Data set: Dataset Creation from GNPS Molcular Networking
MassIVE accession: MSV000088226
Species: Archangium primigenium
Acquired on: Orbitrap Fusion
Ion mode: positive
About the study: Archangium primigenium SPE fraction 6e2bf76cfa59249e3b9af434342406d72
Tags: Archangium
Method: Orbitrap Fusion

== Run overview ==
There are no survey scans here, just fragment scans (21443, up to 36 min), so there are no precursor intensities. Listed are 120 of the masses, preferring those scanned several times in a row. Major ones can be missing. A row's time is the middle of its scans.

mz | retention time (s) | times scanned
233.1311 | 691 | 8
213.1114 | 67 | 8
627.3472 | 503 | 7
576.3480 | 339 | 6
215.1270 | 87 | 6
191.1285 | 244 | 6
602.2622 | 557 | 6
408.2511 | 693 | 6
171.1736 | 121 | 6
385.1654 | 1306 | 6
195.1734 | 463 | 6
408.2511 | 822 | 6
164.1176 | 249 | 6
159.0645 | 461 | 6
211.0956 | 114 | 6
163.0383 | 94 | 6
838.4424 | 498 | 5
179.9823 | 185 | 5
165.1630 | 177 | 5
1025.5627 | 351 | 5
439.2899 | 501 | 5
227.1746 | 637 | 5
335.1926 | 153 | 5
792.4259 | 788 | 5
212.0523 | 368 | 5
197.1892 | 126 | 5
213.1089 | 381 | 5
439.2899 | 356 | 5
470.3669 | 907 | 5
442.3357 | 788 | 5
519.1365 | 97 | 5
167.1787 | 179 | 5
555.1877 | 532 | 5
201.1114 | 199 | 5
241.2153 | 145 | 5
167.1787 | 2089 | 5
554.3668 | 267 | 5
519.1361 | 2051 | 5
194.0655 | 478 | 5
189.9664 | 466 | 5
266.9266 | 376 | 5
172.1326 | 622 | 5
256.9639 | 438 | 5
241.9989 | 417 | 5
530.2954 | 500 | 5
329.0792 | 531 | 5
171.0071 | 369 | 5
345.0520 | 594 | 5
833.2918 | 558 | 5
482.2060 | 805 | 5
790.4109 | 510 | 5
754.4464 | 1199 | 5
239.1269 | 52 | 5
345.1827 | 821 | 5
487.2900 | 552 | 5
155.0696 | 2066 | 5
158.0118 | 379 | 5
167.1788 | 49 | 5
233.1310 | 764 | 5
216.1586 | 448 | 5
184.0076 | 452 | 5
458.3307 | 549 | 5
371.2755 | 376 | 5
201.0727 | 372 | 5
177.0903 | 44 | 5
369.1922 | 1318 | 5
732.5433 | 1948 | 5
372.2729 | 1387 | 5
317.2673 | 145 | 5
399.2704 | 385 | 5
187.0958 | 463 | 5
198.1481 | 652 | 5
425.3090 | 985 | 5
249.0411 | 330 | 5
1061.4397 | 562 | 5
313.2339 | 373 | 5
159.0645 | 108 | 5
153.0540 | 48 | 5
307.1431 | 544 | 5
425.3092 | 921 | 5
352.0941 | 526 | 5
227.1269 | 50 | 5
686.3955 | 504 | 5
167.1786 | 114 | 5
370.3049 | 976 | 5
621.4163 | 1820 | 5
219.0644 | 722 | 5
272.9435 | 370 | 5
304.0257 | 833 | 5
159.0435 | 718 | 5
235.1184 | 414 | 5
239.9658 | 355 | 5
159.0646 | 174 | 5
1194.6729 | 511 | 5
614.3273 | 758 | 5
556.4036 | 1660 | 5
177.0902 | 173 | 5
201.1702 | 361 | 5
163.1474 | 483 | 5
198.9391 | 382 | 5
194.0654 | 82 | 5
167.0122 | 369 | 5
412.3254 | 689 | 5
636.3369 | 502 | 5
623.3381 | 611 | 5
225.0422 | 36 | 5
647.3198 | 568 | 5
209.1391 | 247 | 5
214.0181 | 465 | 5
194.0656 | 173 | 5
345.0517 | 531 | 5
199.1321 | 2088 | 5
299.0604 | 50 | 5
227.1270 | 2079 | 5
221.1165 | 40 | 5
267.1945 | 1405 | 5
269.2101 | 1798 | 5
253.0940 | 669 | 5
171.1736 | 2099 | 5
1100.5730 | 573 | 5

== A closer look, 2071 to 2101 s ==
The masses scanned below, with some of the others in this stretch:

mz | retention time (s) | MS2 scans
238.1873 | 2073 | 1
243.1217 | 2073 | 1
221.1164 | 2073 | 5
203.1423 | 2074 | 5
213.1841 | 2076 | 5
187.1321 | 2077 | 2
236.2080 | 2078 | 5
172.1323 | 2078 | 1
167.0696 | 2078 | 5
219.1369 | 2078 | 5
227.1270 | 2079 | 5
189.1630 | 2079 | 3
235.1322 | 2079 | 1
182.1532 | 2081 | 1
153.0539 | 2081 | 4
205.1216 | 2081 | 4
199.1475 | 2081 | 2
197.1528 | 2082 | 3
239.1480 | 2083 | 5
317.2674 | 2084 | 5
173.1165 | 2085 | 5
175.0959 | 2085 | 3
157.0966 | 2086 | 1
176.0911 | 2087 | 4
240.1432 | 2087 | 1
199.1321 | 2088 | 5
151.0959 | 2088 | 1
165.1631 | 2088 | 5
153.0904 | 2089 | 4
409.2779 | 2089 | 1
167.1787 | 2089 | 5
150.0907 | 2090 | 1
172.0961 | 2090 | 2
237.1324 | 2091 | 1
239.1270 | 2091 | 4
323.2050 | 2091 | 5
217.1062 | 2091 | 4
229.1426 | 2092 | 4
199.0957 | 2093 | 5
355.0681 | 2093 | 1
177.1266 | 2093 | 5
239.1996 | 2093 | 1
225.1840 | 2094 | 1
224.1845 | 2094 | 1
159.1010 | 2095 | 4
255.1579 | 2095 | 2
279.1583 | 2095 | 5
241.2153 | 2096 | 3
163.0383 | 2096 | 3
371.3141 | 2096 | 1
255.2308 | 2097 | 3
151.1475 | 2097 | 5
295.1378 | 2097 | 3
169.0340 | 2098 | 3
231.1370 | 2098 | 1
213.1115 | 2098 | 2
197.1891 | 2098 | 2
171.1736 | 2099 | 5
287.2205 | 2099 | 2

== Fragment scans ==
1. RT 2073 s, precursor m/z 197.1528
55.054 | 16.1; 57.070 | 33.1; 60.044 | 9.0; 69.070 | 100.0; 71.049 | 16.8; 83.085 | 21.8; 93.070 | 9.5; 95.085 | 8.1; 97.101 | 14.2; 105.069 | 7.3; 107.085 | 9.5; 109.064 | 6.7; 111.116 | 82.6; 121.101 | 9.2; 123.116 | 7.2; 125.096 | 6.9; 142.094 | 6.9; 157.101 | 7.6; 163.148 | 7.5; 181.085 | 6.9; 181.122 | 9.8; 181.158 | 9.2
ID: Ion C12H21O2+, likely [M+H]+ of C12H20O2; structure open.
Assigned peaks: 181.122 C11H17O2+ (loss of CH4); 125.096 C8H13O+ (loss of C4H8O); 123.116 C9H15+ (loss of C3H6O2); 121.101 C9H13+ (loss of C3H8O2); 111.116 C8H15+ (loss of C4H6O2); 109.064 C7H9O+ (loss of C5H12O); 107.085 C8H11+ (loss of C4H10O2); 105.069 C8H9+; 97.101 C7H13+; 95.085 C7H11+; 93.070 C7H9+; 83.085 C6H11+; 71.049 C4H7O+; 69.070 C5H9+; 57.070 C4H9+; 55.054 C4H7+

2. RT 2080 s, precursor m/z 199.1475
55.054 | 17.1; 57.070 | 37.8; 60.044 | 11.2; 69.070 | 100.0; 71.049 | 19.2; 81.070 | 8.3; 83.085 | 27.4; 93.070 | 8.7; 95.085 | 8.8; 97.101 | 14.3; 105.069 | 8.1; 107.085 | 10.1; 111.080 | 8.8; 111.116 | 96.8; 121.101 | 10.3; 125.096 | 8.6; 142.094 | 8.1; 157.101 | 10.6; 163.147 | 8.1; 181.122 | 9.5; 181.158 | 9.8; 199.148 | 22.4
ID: The ion is C15H19+.
Assigned peaks: 199.148 C15H19+ precursor; 157.101 C12H13+ (loss of C3H6); 121.101 C9H13+ (loss of C6H6); 111.116 C8H15+ (loss of C7H4); 107.085 C8H11+ (loss of C7H8); 105.069 C8H9+ (loss of C7H10); 97.101 C7H13+; 95.085 C7H11+; 93.070 C7H9+; 83.085 C6H11+; 81.070 C6H9+; 69.070 C5H9+; 57.070 C4H9+; 55.054 C4H7+

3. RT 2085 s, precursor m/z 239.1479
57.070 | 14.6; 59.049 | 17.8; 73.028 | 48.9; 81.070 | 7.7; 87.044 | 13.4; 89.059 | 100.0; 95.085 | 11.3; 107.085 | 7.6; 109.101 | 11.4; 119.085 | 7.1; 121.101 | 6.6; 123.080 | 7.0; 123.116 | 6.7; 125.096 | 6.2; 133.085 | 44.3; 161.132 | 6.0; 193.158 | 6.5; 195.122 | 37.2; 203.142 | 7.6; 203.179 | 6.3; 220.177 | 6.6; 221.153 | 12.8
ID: [M+H]+ of C10H22O6; a weak lead is pentaethylene glycol, OCCOCCOCCOCCOCCO or something close to it. Likely class: Organooxygen compounds.
Assigned peaks: 195.122 C8H19O5+ (loss of C2H4O); 133.085 C6H13O3+; 125.096 C8H13O+; 123.116 C9H15+; 123.080 C8H11O+; 121.101 C9H13+; 119.085 C9H11+; 109.101 C8H13+; 107.085 C8H11+; 95.085 C7H11+; 89.059 C4H9O2+; 87.044 C4H7O2+; 81.070 C6H9+; 73.028 C3H5O2+; 59.049 C3H7O+; 57.070 C4H9+
Possible structures for C10H22O6 [M+H]+ (probability): pentaethylene glycol, OCCOCCOCCOCCOCCO, p=0.42; not listed, p=0.58

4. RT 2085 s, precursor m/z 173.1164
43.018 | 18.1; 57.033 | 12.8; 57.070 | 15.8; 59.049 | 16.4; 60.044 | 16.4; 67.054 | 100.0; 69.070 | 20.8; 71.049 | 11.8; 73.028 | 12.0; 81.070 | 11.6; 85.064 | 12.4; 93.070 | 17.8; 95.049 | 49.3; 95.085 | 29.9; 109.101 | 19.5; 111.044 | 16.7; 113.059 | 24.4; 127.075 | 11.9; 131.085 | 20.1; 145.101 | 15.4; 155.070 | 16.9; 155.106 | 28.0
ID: The ion is C9H17O3+.
Assigned peaks: 155.106 C9H15O2+ (loss of H2O); 127.075 C7H11O2+ (loss of C2H6O); 113.059 C6H9O2+ (loss of C3H8O); 111.044 C6H7O2+; 109.101 C8H13+ (loss of CH2O2 + H2O); 95.085 C7H11+ (loss of C2H6O3); 95.049 C6H7O+; 93.070 C7H9+; 85.064 C5H9O+ (loss of C4H8O2); 81.070 C6H9+ (loss of C3H8O3); 73.028 C3H5O2+; 71.049 C4H7O+; 69.070 C5H9+; 67.054 C5H7+; 59.049 C3H7O+; 57.070 C4H9+; 57.033 C3H5O+; 43.018 C2H3O+

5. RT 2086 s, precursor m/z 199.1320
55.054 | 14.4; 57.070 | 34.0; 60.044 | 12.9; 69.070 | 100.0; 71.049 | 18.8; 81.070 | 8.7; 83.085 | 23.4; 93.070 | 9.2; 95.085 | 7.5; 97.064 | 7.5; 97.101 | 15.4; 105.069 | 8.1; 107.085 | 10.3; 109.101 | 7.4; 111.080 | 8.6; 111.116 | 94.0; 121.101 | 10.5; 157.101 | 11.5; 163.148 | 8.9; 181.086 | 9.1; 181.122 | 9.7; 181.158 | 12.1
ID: The ion is C11H19O3+.
Assigned peaks: 181.122 C11H17O2+ (loss of H2O); 121.101 C9H13+ (loss of C2H6O3); 111.116 C8H15+ (loss of C3H4O3); 111.080 C7H11O+ (loss of C4H8O2); 109.101 C8H13+ (loss of C3H6O3); 107.085 C8H11+ (loss of C3H8O3); 105.069 C8H9+; 97.101 C7H13+; 97.064 C6H9O+; 95.085 C7H11+; 93.070 C7H9+; 83.085 C6H11+; 81.070 C6H9+; 71.049 C4H7O+; 69.070 C5H9+; 57.070 C4H9+; 55.054 C4H7+

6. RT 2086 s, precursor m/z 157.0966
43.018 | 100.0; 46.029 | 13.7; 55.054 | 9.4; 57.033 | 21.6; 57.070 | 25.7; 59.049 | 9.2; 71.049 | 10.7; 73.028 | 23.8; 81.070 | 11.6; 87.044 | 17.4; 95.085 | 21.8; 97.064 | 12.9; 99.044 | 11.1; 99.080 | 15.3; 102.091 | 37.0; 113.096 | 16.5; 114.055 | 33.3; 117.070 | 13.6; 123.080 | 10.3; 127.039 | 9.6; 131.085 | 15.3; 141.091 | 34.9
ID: Ion C7H13N2O2+, likely [M+H]+ of C7H12N2O2; structure open.
Assigned peaks: 114.055 C5H8NO2+ (loss of C2H5N); 102.091 C5H12NO+ (loss of C2HNO); 99.080 C6H11O+ (loss of CH2N2O); 99.044 C5H7O2+ (loss of C2H6N2); 97.064 C6H9O+ (loss of CH4N2O); 87.044 C4H7O2+ (loss of C3H6N2); 81.070 C6H9+ (loss of CH4N2O2); 73.028 C3H5O2+ (loss of C4H8N2); 71.049 C4H7O+ (loss of C3H6N2O); 59.049 C3H7O+ (loss of C4H6N2O); 57.070 C4H9+; 57.033 C3H5O+; 55.054 C4H7+; 46.029 CH4NO+; 43.018 C2H3O+

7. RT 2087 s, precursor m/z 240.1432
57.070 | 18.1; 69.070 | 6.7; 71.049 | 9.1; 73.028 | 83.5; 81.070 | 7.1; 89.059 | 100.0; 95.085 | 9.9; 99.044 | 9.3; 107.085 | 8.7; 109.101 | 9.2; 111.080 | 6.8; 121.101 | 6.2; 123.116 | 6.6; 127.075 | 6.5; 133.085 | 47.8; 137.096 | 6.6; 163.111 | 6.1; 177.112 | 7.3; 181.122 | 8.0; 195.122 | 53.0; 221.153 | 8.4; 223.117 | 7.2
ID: The ion is C9H22NO6+.
Assigned peaks: 223.117 C9H19O6+ (loss of NH3); 195.122 C8H19O5+ (loss of CH3NO); 177.112 C8H17O4+ (loss of CH5NO2); 133.085 C6H13O3+; 127.075 C7H11O2+; 111.080 C7H11O+; 109.101 C8H13+; 107.085 C8H11+; 99.044 C5H7O2+; 95.085 C7H11+; 89.059 C4H9O2+; 81.070 C6H9+; 73.028 C3H5O2+; 71.049 C4H7O+; 69.070 C5H9+; 57.070 C4H9+

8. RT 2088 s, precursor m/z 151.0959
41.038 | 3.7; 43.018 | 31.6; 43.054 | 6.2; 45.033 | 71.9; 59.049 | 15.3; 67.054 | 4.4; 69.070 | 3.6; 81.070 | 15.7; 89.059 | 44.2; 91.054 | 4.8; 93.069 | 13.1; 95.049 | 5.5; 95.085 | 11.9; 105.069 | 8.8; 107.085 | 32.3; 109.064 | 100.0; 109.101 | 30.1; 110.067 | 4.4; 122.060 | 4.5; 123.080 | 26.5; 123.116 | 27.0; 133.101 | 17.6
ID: Ion C6H15O4+, likely [M+H]+ of C6H14O4; structure open.

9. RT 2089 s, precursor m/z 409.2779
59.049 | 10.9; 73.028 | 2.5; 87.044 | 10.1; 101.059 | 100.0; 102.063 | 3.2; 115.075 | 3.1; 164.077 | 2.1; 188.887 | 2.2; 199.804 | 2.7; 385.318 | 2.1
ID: Ion C20H41O8+, likely [M+H]+ of C20H40O8; structure open.
Assigned peaks: 101.059 C5H9O2+; 87.044 C4H7O2+; 59.049 C3H7O+

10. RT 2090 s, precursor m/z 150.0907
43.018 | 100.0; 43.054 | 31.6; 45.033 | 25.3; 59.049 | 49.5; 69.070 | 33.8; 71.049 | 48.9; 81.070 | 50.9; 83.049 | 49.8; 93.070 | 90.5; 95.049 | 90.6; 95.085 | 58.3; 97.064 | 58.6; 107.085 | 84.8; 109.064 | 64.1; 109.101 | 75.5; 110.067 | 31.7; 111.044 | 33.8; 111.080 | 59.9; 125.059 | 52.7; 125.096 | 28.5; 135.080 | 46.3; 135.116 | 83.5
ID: The ion is C9H12NO+.
Assigned peaks: 111.080 C7H11O+ (loss of C2HN); 109.064 C7H9O+ (loss of C2H3N); 107.085 C8H11+ (loss of HNCO); 97.064 C6H9O+ (loss of C3H3N); 95.085 C7H11+ (loss of C2HNO); 95.049 C6H7O+ (loss of C3H5N); 93.070 C7H9+ (loss of C2H3NO); 83.049 C5H7O+ (loss of C4H5N); 81.070 C6H9+ (loss of C3H3NO); 71.049 C4H7O+ (loss of C5H5N); 69.070 C5H9+ (loss of C4H3NO); 59.049 C3H7O+ (loss of C6H5N); 45.033 C2H5O+; 43.054 C3H7+; 43.018 C2H3O+

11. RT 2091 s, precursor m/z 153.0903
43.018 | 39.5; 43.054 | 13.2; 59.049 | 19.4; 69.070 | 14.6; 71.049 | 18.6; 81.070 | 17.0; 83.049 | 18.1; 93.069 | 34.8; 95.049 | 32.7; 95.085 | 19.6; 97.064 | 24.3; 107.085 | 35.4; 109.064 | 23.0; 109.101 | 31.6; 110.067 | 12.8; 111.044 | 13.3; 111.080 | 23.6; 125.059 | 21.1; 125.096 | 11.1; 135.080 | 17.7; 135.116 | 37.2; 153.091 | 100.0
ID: The ion is C9H13O2+.
Assigned peaks: 153.091 C9H13O2+ precursor; 135.080 C9H11O+ (loss of H2O); 125.096 C8H13O+ (loss of CO); 125.059 C7H9O2+ (loss of C2H4); 111.080 C7H11O+ (loss of C2H2O); 111.044 C6H7O2+ (loss of C3H6); 109.101 C8H13+ (loss of CO2); 109.064 C7H9O+ (loss of C2H4O); 107.085 C8H11+ (loss of CH2O2); 97.064 C6H9O+ (loss of C3H4O); 95.085 C7H11+ (loss of C2H2O2); 95.049 C6H7O+ (loss of C3H6O); 93.069 C7H9+ (loss of C2H4O2); 83.049 C5H7O+ (loss of C4H6O); 81.070 C6H9+ (loss of C3H4O2); 71.049 C4H7O+ (loss of C5H6O); 69.070 C5H9+ (loss of C4H4O2); 59.049 C3H7O+ (loss of C6H6O); 43.054 C3H7+; 43.018 C2H3O+

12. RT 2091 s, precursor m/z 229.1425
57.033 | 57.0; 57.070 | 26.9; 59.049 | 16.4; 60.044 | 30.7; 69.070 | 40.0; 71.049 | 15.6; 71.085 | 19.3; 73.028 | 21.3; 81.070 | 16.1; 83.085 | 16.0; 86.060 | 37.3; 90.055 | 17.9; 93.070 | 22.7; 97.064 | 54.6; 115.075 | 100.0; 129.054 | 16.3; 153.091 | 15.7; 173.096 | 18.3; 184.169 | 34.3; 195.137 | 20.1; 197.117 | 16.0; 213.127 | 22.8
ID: The ion is C12H21O4+.
Assigned peaks: 197.117 C11H17O3+ (loss of CH4O); 153.091 C9H13O2+ (loss of C3H8O2); 129.054 C6H9O3+; 115.075 C6H11O2+; 97.064 C6H9O+; 93.070 C7H9+; 83.085 C6H11+; 81.070 C6H9+; 73.028 C3H5O2+; 71.085 C5H11+; 71.049 C4H7O+; 69.070 C5H9+; 59.049 C3H7O+; 57.070 C4H9+; 57.033 C3H5O+

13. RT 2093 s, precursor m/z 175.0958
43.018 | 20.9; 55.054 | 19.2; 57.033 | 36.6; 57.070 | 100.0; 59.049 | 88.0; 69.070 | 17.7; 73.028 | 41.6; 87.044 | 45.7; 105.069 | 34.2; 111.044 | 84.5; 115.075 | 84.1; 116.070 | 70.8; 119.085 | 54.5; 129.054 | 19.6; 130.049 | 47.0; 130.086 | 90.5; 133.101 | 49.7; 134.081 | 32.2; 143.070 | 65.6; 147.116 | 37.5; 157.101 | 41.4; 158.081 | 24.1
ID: Ion C8H15O4+, likely [M+H]+ of C8H14O4; structure open.
Assigned peaks: 143.070 C7H11O3+ (loss of CH4O); 129.054 C6H9O3+ (loss of C2H6O); 115.075 C6H11O2+ (loss of C2H4O2); 111.044 C6H7O2+; 87.044 C4H7O2+ (loss of C4H8O2); 73.028 C3H5O2+; 69.070 C5H9+; 59.049 C3H7O+; 57.070 C4H9+; 57.033 C3H5O+; 55.054 C4H7+; 43.018 C2H3O+

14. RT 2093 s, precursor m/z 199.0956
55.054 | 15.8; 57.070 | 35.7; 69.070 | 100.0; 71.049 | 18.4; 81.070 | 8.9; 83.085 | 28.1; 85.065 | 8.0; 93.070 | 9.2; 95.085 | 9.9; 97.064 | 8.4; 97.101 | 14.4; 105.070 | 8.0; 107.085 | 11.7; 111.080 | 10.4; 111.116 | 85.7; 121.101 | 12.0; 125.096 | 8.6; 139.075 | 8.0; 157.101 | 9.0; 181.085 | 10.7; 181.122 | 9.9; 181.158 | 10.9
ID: Ion C10H15O4+, likely [M+H]+ of C10H14O4; structure open.
Assigned peaks: 181.085 C10H13O3+ (loss of H2O); 139.075 C8H11O2+ (loss of C2H4O2); 125.096 C8H13O+ (loss of C2H2O3); 121.101 C9H13+ (loss of CH2O4); 111.116 C8H15+ (loss of C2O4); 111.080 C7H11O+ (loss of C3H4O3); 107.085 C8H11+ (loss of C2H4O4); 105.070 C8H9+ (loss of C2H6O4); 97.101 C7H13+; 97.064 C6H9O+; 95.085 C7H11+; 93.070 C7H9+; 85.065 C5H9O+; 83.085 C6H11+; 81.070 C6H9+; 71.049 C4H7O+; 69.070 C5H9+; 57.070 C4H9+; 55.054 C4H7+

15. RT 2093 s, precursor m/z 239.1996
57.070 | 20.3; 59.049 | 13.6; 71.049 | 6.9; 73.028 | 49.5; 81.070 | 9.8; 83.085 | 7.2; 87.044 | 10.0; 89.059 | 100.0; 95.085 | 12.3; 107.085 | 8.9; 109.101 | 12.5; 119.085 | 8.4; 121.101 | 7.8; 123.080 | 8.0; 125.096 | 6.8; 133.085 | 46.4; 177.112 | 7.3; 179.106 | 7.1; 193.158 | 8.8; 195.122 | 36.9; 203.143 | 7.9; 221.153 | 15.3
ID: Ion C15H27O2+, likely [M+H]+ of C15H26O2; structure open.
Assigned peaks: 193.158 C13H21O+ (loss of C2H6O); 125.096 C8H13O+; 123.080 C8H11O+; 121.101 C9H13+; 119.085 C9H11+; 109.101 C8H13+; 107.085 C8H11+; 95.085 C7H11+; 87.044 C4H7O2+; 83.085 C6H11+; 81.070 C6H9+; 73.028 C3H5O2+; 71.049 C4H7O+; 59.049 C3H7O+; 57.070 C4H9+

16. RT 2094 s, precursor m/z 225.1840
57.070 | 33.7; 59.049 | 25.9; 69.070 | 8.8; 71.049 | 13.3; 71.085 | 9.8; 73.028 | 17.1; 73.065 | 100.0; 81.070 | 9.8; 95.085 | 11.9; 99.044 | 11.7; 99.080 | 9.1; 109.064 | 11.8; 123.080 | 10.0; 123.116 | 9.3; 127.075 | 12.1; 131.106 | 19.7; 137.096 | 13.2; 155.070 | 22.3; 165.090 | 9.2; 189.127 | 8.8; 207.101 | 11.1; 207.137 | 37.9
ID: Ion C14H25O2+, likely [M+H]+ of C14H24O2; structure open.
Assigned peaks: 137.096 C9H13O+ (loss of C5H12O); 131.106 C7H15O2+ (loss of C7H10); 127.075 C7H11O2+ (loss of C7H14); 123.116 C9H15+; 123.080 C8H11O+; 109.064 C7H9O+; 99.080 C6H11O+; 99.044 C5H7O2+; 95.085 C7H11+; 81.070 C6H9+; 73.065 C4H9O+; 73.028 C3H5O2+; 71.085 C5H11+; 71.049 C4H7O+; 69.070 C5H9+; 59.049 C3H7O+; 57.070 C4H9+

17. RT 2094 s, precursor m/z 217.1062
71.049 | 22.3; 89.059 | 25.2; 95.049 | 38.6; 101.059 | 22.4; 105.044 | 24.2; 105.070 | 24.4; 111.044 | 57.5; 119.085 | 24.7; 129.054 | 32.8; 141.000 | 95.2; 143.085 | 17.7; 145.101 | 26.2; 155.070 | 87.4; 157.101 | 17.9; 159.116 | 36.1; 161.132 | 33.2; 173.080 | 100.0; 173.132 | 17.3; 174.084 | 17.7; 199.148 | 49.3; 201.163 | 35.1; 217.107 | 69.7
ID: Tentative composition C10H17O5+.
Assigned peaks: 217.107 C10H17O5+ precursor; 173.080 C8H13O4+ (loss of C2H4O); 155.070 C8H11O3+ (loss of C2H6O2); 129.054 C6H9O3+ (loss of C4H8O2); 119.085 C9H11+; 111.044 C6H7O2+; 105.070 C8H9+; 101.059 C5H9O2+; 95.049 C6H7O+; 89.059 C4H9O2+; 71.049 C4H7O+
Possible structures for C10H16O5 [M+H]+ (probability): Lactone G (AA-DEG), O=C1CCCCC(=O)OCCOCCO1, p=0.11; not listed, p=0.89

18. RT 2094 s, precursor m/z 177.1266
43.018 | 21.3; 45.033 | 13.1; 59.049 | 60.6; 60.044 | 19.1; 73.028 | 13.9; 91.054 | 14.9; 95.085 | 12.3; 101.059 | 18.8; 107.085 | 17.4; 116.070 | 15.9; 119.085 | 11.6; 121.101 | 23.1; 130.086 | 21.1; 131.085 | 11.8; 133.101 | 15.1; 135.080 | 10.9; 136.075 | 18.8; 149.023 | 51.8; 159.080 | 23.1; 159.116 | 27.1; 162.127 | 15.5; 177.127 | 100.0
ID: The ion is C12H17O+.
Assigned peaks: 177.127 C12H17O+ precursor; 159.116 C12H15+ (loss of H2O); 135.080 C9H11O+ (loss of C3H6); 133.101 C10H13+ (loss of C2H4O); 131.085 C10H11+ (loss of C2H6O); 121.101 C9H13+ (loss of C3H4O); 119.085 C9H11+ (loss of C3H6O); 107.085 C8H11+ (loss of C4H6O); 95.085 C7H11+ (loss of C5H6O); 91.054 C7H7+ (loss of C5H10O); 59.049 C3H7O+; 45.033 C2H5O+; 43.018 C2H3O+

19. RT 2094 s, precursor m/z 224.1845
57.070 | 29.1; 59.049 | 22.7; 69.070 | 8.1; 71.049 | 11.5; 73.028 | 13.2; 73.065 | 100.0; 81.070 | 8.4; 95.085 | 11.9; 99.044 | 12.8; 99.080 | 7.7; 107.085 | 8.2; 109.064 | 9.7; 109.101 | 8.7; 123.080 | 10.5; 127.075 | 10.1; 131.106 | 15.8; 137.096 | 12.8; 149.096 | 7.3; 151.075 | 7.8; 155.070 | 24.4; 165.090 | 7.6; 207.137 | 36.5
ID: Tentative composition C10H26NO4+.
Assigned peaks: 131.106 C7H15O2+; 123.080 C8H11O+; 109.101 C8H13+; 109.064 C7H9O+; 107.085 C8H11+; 99.080 C6H11O+; 99.044 C5H7O2+; 95.085 C7H11+; 81.070 C6H9+; 73.065 C4H9O+; 73.028 C3H5O2+; 71.049 C4H7O+; 69.070 C5H9+; 59.049 C3H7O+; 57.070 C4H9+

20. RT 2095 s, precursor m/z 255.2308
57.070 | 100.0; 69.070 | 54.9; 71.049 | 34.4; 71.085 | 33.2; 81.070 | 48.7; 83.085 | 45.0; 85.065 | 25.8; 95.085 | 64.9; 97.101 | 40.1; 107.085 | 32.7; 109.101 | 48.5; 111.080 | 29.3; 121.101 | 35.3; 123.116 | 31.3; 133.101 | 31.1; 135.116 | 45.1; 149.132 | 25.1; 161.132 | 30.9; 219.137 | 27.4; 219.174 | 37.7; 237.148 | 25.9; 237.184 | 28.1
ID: Ion C16H31O2+, likely [M+H]+ of C16H30O2; structure open.
Assigned peaks: 135.116 C10H15+; 133.101 C10H13+; 123.116 C9H15+; 121.101 C9H13+; 111.080 C7H11O+; 109.101 C8H13+; 107.085 C8H11+; 97.101 C7H13+; 95.085 C7H11+; 85.065 C5H9O+; 83.085 C6H11+; 81.070 C6H9+; 71.085 C5H11+; 71.049 C4H7O+; 69.070 C5H9+; 57.070 C4H9+

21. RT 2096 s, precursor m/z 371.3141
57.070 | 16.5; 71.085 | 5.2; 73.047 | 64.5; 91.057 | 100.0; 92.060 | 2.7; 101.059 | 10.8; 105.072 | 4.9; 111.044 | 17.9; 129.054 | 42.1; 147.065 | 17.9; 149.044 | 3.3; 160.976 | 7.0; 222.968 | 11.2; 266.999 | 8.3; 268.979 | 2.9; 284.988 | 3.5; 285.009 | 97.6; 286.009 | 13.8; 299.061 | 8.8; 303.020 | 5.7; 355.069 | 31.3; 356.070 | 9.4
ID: The ion is C22H43O4+. Some main peaks are unassigned, so the spectrum may be mixed.

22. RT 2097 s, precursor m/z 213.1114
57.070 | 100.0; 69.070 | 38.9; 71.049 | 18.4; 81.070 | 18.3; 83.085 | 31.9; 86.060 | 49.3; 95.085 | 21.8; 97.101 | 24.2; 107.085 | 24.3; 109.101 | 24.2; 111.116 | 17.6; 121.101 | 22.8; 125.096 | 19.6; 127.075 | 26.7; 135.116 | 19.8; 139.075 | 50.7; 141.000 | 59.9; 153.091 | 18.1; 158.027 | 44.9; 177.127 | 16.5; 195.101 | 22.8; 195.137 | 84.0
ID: Ion C11H17O4+, likely [M+H]+ of C11H16O4; structure open.
Assigned peaks: 195.101 C11H15O3+ (loss of H2O); 153.091 C9H13O2+ (loss of C2H4O2); 139.075 C8H11O2+ (loss of C3H6O2); 135.116 C10H15+ (loss of CH2O4); 127.075 C7H11O2+ (loss of C4H6O2); 125.096 C8H13O+ (loss of C3H4O3); 121.101 C9H13+ (loss of C2H4O4); 111.116 C8H15+; 109.101 C8H13+; 107.085 C8H11+; 97.101 C7H13+; 95.085 C7H11+; 83.085 C6H11+; 81.070 C6H9+; 71.049 C4H7O+; 69.070 C5H9+; 57.070 C4H9+

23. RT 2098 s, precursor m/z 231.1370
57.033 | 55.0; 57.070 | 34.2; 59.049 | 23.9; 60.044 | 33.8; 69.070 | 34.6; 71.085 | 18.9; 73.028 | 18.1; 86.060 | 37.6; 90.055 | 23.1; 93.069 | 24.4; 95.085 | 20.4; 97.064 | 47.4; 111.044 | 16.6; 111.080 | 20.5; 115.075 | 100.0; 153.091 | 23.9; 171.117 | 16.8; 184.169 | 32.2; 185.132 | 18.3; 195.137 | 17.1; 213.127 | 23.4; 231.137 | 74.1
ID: The ion is C15H19O2+.
Assigned peaks: 231.137 C15H19O2+ precursor; 213.127 C15H17O+ (loss of H2O); 185.132 C14H17+ (loss of CH2O2); 171.117 C13H15+ (loss of C2H4O2); 153.091 C9H13O2+ (loss of C6H6); 115.075 C6H11O2+; 111.080 C7H11O+; 111.044 C6H7O2+; 97.064 C6H9O+; 95.085 C7H11+; 93.069 C7H9+; 73.028 C3H5O2+; 71.085 C5H11+; 69.070 C5H9+; 59.049 C3H7O+; 57.070 C4H9+; 57.033 C3H5O+

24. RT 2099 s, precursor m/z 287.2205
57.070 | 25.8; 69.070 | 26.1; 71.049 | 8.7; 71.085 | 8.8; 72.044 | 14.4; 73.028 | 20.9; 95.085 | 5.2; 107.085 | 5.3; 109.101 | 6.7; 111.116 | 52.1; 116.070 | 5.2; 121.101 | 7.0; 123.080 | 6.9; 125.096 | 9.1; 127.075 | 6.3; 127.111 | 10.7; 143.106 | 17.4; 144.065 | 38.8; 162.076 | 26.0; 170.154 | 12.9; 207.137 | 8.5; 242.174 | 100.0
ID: Tentative composition C16H31O4+. The call may need more than this one scan. Some main peaks are unassigned, so the spectrum may be mixed.

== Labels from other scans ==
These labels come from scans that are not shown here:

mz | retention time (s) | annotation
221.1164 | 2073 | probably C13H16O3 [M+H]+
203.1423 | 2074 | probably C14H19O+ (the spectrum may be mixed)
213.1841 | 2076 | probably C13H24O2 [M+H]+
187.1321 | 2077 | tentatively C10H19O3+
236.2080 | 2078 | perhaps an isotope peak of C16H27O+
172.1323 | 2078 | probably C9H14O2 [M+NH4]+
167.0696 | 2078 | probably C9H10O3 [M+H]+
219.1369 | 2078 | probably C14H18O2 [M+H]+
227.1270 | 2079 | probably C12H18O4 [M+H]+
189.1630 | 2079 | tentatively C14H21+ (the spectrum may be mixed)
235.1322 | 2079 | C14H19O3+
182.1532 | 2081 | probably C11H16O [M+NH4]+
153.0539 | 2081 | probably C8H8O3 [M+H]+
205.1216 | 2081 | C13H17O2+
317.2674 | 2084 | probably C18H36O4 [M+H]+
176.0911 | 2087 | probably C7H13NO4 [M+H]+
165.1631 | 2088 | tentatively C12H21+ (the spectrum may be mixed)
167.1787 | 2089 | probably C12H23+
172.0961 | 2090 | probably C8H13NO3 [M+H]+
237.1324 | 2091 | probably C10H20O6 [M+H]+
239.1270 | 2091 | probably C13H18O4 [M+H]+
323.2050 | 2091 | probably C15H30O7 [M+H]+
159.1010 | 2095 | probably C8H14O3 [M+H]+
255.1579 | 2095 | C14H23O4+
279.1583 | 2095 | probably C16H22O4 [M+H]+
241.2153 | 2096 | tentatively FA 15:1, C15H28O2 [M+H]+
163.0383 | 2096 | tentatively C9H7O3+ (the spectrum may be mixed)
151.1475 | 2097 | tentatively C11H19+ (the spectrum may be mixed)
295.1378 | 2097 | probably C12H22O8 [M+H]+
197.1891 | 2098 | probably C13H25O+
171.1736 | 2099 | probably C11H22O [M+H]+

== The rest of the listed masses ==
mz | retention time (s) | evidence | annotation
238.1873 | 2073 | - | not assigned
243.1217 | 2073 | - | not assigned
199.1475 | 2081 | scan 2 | C15H19+
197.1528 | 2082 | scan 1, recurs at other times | probably C12H20O2 [M+H]+ (perhaps background, or a peak's tail)
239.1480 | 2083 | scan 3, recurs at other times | tentatively pentaethylene glycol or an isomer, C10H22O6 [M+H]+, usually a lab contaminant (perhaps background, or a peak's tail)
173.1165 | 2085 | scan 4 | C9H17O3+
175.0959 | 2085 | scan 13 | probably C8H14O4 [M+H]+
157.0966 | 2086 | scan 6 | probably C7H12N2O2 [M+H]+
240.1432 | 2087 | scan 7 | C9H22NO6+
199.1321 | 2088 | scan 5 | C11H19O3+
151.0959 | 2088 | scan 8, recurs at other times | probably C6H14O4 [M+H]+ (perhaps background, or a peak's tail)
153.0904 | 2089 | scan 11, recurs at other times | C9H13O2+ (perhaps background, or a peak's tail)
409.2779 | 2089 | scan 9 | probably C20H40O8 [M+H]+
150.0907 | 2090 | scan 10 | C9H12NO+
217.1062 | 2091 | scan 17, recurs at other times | tentatively C10H17O5+ (perhaps background, or a peak's tail)
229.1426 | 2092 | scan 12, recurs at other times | C12H21O4+ (perhaps background, or a peak's tail)
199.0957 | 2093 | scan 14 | probably C10H14O4 [M+H]+
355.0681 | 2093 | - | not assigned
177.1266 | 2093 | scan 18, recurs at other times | C12H17O+ (perhaps background, or a peak's tail)
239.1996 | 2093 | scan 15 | probably C15H26O2 [M+H]+
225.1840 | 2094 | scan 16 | probably C14H24O2 [M+H]+
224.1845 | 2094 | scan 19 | tentatively C10H26NO4+
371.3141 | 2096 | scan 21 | probably C22H43O4+ (the spectrum may be mixed)
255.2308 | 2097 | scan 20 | probably C16H30O2 [M+H]+
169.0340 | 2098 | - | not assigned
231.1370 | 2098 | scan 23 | C15H19O2+
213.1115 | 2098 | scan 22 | probably C11H16O4 [M+H]+
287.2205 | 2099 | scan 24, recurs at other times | tentatively C16H31O4+ (the spectrum may be mixed) (perhaps background, or a peak's tail)